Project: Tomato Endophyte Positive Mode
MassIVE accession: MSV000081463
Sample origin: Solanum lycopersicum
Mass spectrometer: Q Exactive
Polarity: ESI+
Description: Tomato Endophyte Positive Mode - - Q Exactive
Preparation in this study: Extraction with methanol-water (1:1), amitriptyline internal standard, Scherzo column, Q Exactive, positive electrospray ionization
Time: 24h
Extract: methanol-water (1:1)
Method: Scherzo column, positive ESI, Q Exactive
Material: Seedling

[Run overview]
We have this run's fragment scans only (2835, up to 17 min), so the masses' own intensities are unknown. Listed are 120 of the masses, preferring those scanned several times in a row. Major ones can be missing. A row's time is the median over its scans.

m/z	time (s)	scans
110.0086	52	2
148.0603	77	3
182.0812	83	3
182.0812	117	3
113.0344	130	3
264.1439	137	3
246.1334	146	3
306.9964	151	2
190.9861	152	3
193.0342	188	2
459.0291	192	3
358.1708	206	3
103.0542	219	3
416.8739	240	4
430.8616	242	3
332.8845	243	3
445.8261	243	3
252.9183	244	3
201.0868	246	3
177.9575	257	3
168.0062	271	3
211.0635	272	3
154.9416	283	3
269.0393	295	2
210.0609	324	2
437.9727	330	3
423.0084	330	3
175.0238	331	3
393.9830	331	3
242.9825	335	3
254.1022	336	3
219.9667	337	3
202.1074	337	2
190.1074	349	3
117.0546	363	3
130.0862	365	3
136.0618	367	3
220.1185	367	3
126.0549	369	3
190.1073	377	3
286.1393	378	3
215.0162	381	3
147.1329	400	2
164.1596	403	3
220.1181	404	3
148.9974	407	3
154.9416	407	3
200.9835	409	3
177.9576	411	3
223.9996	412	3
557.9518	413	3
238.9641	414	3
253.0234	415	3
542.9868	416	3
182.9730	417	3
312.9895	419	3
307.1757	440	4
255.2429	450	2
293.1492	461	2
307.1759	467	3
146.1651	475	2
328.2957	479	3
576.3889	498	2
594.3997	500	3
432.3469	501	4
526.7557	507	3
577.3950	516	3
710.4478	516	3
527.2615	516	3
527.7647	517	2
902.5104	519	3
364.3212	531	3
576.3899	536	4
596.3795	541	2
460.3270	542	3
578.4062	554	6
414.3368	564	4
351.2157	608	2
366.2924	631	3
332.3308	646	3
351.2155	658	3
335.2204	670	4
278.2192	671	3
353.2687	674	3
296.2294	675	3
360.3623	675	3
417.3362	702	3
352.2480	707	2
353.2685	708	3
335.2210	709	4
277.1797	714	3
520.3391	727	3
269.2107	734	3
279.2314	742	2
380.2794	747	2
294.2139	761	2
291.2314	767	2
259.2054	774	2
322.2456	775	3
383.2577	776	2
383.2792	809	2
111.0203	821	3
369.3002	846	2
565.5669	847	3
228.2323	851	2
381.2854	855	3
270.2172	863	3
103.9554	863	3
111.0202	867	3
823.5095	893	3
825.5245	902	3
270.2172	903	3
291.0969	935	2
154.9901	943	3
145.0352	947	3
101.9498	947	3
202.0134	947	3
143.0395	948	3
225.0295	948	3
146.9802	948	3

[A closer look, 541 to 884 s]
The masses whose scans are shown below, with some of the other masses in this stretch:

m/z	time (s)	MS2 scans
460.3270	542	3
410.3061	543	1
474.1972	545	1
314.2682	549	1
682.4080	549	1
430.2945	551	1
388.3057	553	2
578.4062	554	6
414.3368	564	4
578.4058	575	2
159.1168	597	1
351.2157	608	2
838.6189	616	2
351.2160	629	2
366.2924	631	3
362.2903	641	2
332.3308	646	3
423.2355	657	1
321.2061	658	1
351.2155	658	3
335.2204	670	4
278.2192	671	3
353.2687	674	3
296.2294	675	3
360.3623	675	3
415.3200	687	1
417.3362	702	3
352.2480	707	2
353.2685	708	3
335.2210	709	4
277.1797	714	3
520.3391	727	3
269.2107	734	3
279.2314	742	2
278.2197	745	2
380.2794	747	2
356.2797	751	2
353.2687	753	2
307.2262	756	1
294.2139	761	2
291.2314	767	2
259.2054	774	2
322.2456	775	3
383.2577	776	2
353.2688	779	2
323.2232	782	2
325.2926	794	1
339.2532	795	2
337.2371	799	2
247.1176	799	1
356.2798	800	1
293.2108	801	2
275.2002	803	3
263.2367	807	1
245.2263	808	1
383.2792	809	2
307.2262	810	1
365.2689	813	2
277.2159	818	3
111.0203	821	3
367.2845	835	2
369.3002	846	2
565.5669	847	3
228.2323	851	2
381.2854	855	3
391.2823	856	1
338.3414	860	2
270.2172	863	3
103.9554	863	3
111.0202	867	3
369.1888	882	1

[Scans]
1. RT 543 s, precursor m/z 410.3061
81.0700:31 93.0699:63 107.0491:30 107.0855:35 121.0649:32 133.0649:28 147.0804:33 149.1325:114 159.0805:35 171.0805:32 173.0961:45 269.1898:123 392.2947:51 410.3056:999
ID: Formula only (level 4): ion C27H40NO2+; adduct uncertain.
Fragment ions:
  81.0700 = C6H9+
  93.0699 = C7H9+
  107.0491 = C7H7O+
  107.0855 = C8H11+
  121.0649 = C8H9O+
  133.0649 = C9H9O+
  147.0804 = C10H11O+
  149.1325 = C11H17+
  159.0805 = C11H11O+
  171.0805 = C12H11O+
  173.0961 = C12H13O+
  269.1898 = C19H25O+
  392.2947 = C27H38NO+ loss of H2O
  410.3056 = C27H40NO2+ (precursor)

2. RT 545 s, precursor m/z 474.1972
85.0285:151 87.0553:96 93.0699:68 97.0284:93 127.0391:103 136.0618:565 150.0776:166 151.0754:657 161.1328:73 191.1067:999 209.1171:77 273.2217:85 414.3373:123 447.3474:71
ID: Ion C21H32NO11+, likely [M+NH4]+ of C21H28O11; structure open. This ion alone may not settle the call.
Fragment ions:
  85.0285 = C4H5O2+
  93.0699 = C7H9+
  97.0284 = C5H5O2+
  127.0391 = C6H7O3+
  151.0754 = C9H11O2+
  161.1328 = C12H17+
  191.1067 = C12H15O2+
  209.1171 = C12H17O3+

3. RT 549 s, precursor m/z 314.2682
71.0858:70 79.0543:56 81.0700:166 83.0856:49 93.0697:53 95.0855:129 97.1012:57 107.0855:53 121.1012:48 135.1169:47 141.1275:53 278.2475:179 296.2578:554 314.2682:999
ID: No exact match. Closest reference: FA 18:2;O ([M+H]+ 297.2424), shifted by +17.0265 (+H3N). (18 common, 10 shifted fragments) That gives C18H36NO3+. The link is tentative.
Fragment ions:
  79.0543 = C6H7+
  81.0700 = C6H9+
  83.0856 = C6H11+
  93.0697 = C7H9+
  95.0855 = C7H11+
  97.1012 = C7H13+
  107.0855 = C8H11+
  121.1012 = C9H13+
  135.1169 = C10H15+
  278.2475 = C18H32NO+ loss of 2 H2O
  296.2578 = C18H34NO2+ loss of H2O
  314.2682 = C18H36NO3+ (precursor)

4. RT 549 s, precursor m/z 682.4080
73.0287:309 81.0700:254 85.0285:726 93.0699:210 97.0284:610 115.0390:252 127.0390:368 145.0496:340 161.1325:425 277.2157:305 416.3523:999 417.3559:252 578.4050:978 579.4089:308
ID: Candidate ion formulas, none certain: C36H61NO9P+, score 0.58. Under C36H61NO9P+: fragment formulas: 416.3523 C27H46NO2+, 277.2157 C18H29O2+, 161.1325 C12H17+, 145.0496 C6H9O4+, 127.0390 C6H7O3+, 115.0390 C5H7O3+, 97.0284 C5H5O2+, 93.0699 C7H9+, 85.0285 C4H5O2+, 81.0700 C6H9+, 73.0287 C3H5O2+.

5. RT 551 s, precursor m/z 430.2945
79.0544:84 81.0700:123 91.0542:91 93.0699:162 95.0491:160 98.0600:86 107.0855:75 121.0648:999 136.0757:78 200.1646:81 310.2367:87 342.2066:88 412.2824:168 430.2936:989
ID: The ion is C26H40NO4+.
Fragment ions:
  79.0544 = C6H7+
  81.0700 = C6H9+
  91.0542 = C7H7+
  93.0699 = C7H9+
  95.0491 = C6H7O+
  98.0600 = C5H8NO+
  107.0855 = C8H11+
  121.0648 = C8H9O+
  136.0757 = C8H10NO+
  200.1646 = C11H22NO2+
  310.2367 = C18H32NO3+
  342.2066 = C21H28NO3+ loss of C5H12O
  430.2936 = C26H40NO4+ (precursor)

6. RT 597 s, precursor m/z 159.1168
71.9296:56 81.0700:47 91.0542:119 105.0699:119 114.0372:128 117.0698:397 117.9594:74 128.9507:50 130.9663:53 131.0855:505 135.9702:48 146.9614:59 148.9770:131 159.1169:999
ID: Tentative composition C12H15+.
Fragment ions:
  81.0700 = C6H9+ loss of C6H6
  91.0542 = C7H7+ loss of C5H8
  105.0699 = C8H9+ loss of C4H6
  117.0698 = C9H9+ loss of C3H6
  131.0855 = C10H11+ loss of C2H4
  159.1169 = C12H15+ (precursor)

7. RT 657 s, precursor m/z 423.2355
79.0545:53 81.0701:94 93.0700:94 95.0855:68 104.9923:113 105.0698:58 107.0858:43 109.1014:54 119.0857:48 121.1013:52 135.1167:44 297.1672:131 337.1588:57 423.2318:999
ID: Low-mass fragments fit 135.1167 C10H15+, 121.1013 C9H13+, 119.0857 C9H11+, 109.1014 C8H13+, 107.0858 C8H11+, 105.0698 C8H9+, 95.0855 C7H11+, 93.0700 C7H9+, 81.0701 C6H9+, 79.0545 C6H7+.

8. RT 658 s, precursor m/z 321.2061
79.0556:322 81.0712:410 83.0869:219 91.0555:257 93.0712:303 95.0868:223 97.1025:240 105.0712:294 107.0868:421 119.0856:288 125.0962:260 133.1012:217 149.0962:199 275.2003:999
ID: Ion C19H29O4+, likely [M+H]+ of C19H28O4; structure open. A better scan would help confirm this.
Fragment ions:
  119.0856 = C9H11+
  125.0962 = C8H13O+
  133.1012 = C10H13+
  149.0962 = C10H13O+
  275.2003 = C18H27O2+ loss of CH2O2

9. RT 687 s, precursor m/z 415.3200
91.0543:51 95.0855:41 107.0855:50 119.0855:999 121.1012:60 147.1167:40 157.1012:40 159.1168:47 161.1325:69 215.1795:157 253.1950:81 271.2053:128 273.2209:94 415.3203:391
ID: The ion is C27H43O3+. A better scan would help confirm this.
Fragment ions:
  91.0543 = C7H7+
  95.0855 = C7H11+
  107.0855 = C8H11+
  119.0855 = C9H11+
  121.1012 = C9H13+
  147.1167 = C11H15+
  157.1012 = C12H13+
  159.1168 = C12H15+
  161.1325 = C12H17+
  215.1795 = C16H23+
  253.1950 = C19H25+
  271.2053 = C19H27O+
  273.2209 = C19H29O+
  415.3203 = C27H43O3+ (precursor)

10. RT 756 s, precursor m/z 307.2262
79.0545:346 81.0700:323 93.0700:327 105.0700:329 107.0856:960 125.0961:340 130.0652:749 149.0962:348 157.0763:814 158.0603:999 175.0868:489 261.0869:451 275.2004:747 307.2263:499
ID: The ion is C19H31O3+.
Fragment ions:
  79.0545 = C6H7+
  81.0700 = C6H9+
  93.0700 = C7H9+
  105.0700 = C8H9+
  107.0856 = C8H11+
  125.0961 = C8H13O+
  149.0962 = C10H13O+
  275.2004 = C18H27O2+ loss of CH4O
  307.2263 = C19H31O3+ (precursor)

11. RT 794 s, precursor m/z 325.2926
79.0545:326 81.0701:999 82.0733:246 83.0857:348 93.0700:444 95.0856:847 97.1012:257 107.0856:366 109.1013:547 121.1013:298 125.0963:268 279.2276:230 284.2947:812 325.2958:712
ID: Tentative composition C20H38NO2+. The selected precursor is its M+1 isotope peak.

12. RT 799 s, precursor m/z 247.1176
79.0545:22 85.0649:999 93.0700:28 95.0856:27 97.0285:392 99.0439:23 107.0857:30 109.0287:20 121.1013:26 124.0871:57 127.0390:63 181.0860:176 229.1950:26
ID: The ion is C11H19O6+.
Fragment ions:
  85.0649 = C5H9O+
  97.0285 = C5H5O2+
  127.0390 = C6H7O3+
  181.0860 = C10H13O3+

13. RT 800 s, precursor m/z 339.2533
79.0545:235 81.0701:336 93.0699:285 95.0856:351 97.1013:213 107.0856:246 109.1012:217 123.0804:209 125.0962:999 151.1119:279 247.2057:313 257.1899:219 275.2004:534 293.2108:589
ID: Ion C20H35O4+, likely [M+H]+ of C20H34O4; structure open.
Fragment ions:
  79.0545 = C6H7+
  81.0701 = C6H9+
  93.0699 = C7H9+
  95.0856 = C7H11+
  97.1013 = C7H13+
  107.0856 = C8H11+
  109.1012 = C8H13+
  123.0804 = C8H11O+
  125.0962 = C8H13O+
  151.1119 = C10H15O+
  247.2057 = C17H27O+ loss of C3H8O3
  257.1899 = C18H25O+
  275.2004 = C18H27O2+
  293.2108 = C18H29O3+ loss of C2H6O

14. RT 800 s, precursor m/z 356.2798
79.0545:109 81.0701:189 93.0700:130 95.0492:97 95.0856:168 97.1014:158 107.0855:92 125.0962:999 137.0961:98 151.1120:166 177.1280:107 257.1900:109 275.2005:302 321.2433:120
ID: The ion is C20H38NO4+. Likely class: Fatty Acyls.
Fragment ions:
  79.0545 = C6H7+
  81.0701 = C6H9+
  93.0700 = C7H9+
  95.0492 = C6H7O+
  95.0856 = C7H11+
  97.1014 = C7H13+
  107.0855 = C8H11+
  125.0962 = C8H13O+
  137.0961 = C9H13O+
  151.1120 = C10H15O+
  177.1280 = C12H17O+
  257.1900 = C18H25O+
  275.2005 = C18H27O2+
  321.2433 = C20H33O3+ loss of H2O + NH3

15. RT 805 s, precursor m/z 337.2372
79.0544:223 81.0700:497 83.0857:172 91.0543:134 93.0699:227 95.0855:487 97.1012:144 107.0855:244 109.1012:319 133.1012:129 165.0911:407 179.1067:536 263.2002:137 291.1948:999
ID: The ion is C20H33O4+.
Fragment ions:
  79.0544 = C6H7+
  81.0700 = C6H9+
  83.0857 = C6H11+
  91.0543 = C7H7+
  93.0699 = C7H9+
  95.0855 = C7H11+
  97.1012 = C7H13+
  107.0855 = C8H11+
  109.1012 = C8H13+
  133.1012 = C10H13+
  165.0911 = C10H13O2+
  179.1067 = C11H15O2+
  263.2002 = C17H27O2+ loss of C3H6O2
  291.1948 = C18H27O3+ loss of C2H6O

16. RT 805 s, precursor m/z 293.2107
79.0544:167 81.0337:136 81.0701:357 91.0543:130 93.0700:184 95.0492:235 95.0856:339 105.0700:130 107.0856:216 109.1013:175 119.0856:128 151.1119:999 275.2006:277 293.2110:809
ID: The ion is C18H29O3+.
Fragment ions:
  79.0544 = C6H7+
  81.0337 = C5H5O+
  81.0701 = C6H9+
  91.0543 = C7H7+
  93.0700 = C7H9+
  95.0492 = C6H7O+
  95.0856 = C7H11+
  105.0700 = C8H9+
  107.0856 = C8H11+
  109.1013 = C8H13+
  119.0856 = C9H11+
  151.1119 = C10H15O+
  275.2006 = C18H27O2+ loss of H2O
  293.2110 = C18H29O3+ (precursor)

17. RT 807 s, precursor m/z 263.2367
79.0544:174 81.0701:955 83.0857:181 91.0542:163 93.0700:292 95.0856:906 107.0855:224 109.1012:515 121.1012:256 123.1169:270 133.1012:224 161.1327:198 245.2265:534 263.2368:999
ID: The ion is C18H31O+. Likely class: Fatty Acyls.
Fragment ions:
  79.0544 = C6H7+
  81.0701 = C6H9+
  83.0857 = C6H11+
  91.0542 = C7H7+
  93.0700 = C7H9+
  95.0856 = C7H11+
  107.0855 = C8H11+
  109.1012 = C8H13+
  121.1012 = C9H13+
  123.1169 = C9H15+
  133.1012 = C10H13+
  161.1327 = C12H17+
  245.2265 = C18H29+ loss of H2O
  263.2368 = C18H31O+ (precursor)

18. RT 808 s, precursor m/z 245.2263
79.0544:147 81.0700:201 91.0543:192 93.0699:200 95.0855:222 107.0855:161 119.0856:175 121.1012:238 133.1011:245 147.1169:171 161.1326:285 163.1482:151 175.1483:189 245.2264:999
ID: The ion is C18H29+.
Fragment ions:
  79.0544 = C6H7+
  81.0700 = C6H9+
  91.0543 = C7H7+
  93.0699 = C7H9+
  95.0855 = C7H11+
  107.0855 = C8H11+
  119.0856 = C9H11+
  121.1012 = C9H13+
  133.1011 = C10H13+
  147.1169 = C11H15+ loss of C7H14
  161.1326 = C12H17+ loss of C6H12
  163.1482 = C12H19+ loss of C6H10
  175.1483 = C13H19+ loss of C5H10
  245.2264 = C18H29+ (precursor)

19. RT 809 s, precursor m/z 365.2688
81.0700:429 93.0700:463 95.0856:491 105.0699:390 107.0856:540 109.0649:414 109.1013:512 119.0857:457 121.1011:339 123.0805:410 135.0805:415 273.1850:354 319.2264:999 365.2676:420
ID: Level 3: related to the [M+H]+ ion of 5-[5-(acetyloxymethyl)-1,2,4a-trimethyl-7-oxo-3,4,8,8a-tetrahydro-2H-naphthalen-1-yl]-3-methylpentanoic acid, CC(=O)OCC1=CC(=O)CC2C1(C)CCC(C)C2(C)CCC(C)CC(=O)O, with +H2 -O (-13.9793 Da). (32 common, 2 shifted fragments) So [M+H]+ of C22H36O4. The link is tentative.
Fragment ions:
  81.0700 = C6H9+
  93.0700 = C7H9+
  95.0856 = C7H11+
  105.0699 = C8H9+
  107.0856 = C8H11+
  109.0649 = C7H9O+
  109.1013 = C8H13+
  119.0857 = C9H11+
  121.1011 = C9H13+
  123.0805 = C8H11O+
  135.0805 = C9H11O+
  365.2676 = C22H37O4+ (precursor)

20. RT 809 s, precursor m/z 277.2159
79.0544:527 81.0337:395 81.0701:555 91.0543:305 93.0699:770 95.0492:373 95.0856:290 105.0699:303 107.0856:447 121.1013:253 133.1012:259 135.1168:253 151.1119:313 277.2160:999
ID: The ion is C18H29O2+.
Fragment ions:
  79.0544 = C6H7+
  81.0337 = C5H5O+
  81.0701 = C6H9+
  91.0543 = C7H7+
  93.0699 = C7H9+
  95.0492 = C6H7O+
  95.0856 = C7H11+
  105.0699 = C8H9+
  107.0856 = C8H11+
  121.1013 = C9H13+
  133.1012 = C10H13+
  135.1168 = C10H15+
  151.1119 = C10H15O+
  277.2160 = C18H29O2+ (precursor)

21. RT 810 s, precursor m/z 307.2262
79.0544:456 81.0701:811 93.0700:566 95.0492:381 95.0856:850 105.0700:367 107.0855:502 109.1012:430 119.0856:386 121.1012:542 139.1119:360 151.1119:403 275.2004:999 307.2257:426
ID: The ion is C19H31O3+.
Fragment ions:
  79.0544 = C6H7+
  81.0701 = C6H9+
  93.0700 = C7H9+
  95.0492 = C6H7O+
  95.0856 = C7H11+
  105.0700 = C8H9+
  107.0855 = C8H11+
  109.1012 = C8H13+
  119.0856 = C9H11+
  121.1012 = C9H13+
  139.1119 = C9H15O+
  151.1119 = C10H15O+
  275.2004 = C18H27O2+ loss of CH4O
  307.2257 = C19H31O3+ (precursor)

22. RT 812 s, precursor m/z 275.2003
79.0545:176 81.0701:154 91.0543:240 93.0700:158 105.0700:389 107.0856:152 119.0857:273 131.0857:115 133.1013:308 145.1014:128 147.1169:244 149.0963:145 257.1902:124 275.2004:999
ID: The ion is C18H27O2+. Likely class: Fatty Acyls.
Fragment ions:
  79.0545 = C6H7+
  81.0701 = C6H9+
  91.0543 = C7H7+
  93.0700 = C7H9+
  105.0700 = C8H9+
  107.0856 = C8H11+
  119.0857 = C9H11+
  131.0857 = C10H11+
  133.1013 = C10H13+
  145.1014 = C11H13+
  147.1169 = C11H15+
  149.0963 = C10H13O+
  257.1902 = C18H25O+ loss of H2O
  275.2004 = C18H27O2+ (precursor)

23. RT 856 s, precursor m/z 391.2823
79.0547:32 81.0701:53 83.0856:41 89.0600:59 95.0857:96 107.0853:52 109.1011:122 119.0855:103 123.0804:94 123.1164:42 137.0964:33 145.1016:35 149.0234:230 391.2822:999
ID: Tentative composition C24H39O4+. This spectrum alone may not be enough to confirm it.
Fragment ions:
  79.0547 = C6H7+
  81.0701 = C6H9+
  83.0856 = C6H11+
  95.0857 = C7H11+
  107.0853 = C8H11+
  109.1011 = C8H13+
  119.0855 = C9H11+
  123.0804 = C8H11O+
  123.1164 = C9H15+
  137.0964 = C9H13O+
  145.1016 = C11H13+
  149.0234 = C8H5O3+
  391.2822 = C24H39O4+ (precursor)

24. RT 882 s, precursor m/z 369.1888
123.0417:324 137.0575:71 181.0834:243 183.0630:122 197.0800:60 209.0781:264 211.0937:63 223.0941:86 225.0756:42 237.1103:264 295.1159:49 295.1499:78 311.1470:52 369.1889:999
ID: Ion C17H30NaO7+, likely [M+Na]+ of C17H30O7; structure open.
Fragment ions:
  123.0417 = C5H8NaO2+
  137.0575 = C6H10NaO2+
  181.0834 = C8H14NaO3+
  183.0630 = C7H12NaO4+
  197.0800 = C10H13O4+
  209.0781 = C9H14NaO4+
  211.0937 = C9H16NaO4+
  223.0941 = C10H16NaO4+
  237.1103 = C11H18NaO4+
  295.1159 = C13H20NaO6+ loss of C4H10O
  311.1470 = C14H24NaO6+ loss of C3H6O
  369.1889 = C17H30NaO7+ (precursor)

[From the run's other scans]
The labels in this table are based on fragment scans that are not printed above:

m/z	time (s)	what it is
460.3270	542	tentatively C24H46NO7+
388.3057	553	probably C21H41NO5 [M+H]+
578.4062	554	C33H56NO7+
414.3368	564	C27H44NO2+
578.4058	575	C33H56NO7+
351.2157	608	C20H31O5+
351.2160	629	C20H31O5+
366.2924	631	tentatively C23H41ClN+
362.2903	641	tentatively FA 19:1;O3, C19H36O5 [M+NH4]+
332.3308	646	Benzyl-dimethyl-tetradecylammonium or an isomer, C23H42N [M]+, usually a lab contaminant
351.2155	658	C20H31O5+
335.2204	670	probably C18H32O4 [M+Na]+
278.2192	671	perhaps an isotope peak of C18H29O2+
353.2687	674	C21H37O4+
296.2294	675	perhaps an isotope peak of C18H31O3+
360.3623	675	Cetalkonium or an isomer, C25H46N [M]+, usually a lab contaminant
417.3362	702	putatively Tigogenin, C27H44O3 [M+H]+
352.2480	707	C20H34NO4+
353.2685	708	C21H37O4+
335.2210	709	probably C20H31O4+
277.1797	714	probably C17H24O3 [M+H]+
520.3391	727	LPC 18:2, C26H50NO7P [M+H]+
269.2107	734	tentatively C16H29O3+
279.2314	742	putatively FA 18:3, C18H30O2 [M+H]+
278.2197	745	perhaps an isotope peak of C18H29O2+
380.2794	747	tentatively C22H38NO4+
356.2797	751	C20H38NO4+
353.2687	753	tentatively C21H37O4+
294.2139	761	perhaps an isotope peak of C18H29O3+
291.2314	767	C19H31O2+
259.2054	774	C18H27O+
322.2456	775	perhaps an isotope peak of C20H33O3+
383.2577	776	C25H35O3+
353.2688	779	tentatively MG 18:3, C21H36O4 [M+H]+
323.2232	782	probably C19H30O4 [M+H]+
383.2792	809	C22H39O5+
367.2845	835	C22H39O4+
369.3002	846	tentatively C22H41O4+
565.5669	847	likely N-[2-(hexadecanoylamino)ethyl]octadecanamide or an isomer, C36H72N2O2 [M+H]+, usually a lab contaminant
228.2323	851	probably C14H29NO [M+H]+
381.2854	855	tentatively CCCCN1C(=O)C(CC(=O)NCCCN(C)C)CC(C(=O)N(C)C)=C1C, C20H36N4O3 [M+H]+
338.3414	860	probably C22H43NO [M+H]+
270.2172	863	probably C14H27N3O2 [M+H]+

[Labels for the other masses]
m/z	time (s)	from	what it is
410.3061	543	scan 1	C27H40NO2+
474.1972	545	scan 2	probably C21H28O11 [M+NH4]+
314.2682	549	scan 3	C18H36NO3+
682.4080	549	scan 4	unlabelled
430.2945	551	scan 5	C26H40NO4+
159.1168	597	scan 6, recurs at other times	tentatively C12H15+ (perhaps background, or a peak's tail)
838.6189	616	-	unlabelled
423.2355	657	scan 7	unlabelled
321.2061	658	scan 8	probably C19H28O4 [M+H]+
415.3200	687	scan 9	probably C27H43O3+
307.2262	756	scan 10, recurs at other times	C19H31O3+ (perhaps background, or a peak's tail)
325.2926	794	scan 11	perhaps an isotope peak of C20H38NO2+
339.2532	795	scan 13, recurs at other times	probably C20H34O4 [M+H]+ (perhaps background, or a peak's tail)
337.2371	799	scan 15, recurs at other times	C20H33O4+ (perhaps background, or a peak's tail)
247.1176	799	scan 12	C11H19O6+
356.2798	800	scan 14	C20H38NO4+
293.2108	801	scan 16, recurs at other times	C18H29O3+ (perhaps background, or a peak's tail)
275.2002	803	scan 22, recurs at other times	C18H27O2+ (perhaps background, or a peak's tail)
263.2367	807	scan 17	C18H31O+
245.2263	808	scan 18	C18H29+
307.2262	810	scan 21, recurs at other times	C19H31O3+ (perhaps background, or a peak's tail)
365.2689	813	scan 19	probably C22H36O4 [M+H]+
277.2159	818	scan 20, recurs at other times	C18H29O2+ (perhaps background, or a peak's tail)
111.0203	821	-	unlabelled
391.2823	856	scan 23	tentatively C24H39O4+
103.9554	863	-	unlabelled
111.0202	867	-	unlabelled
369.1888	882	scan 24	probably C17H30O7 [M+Na]+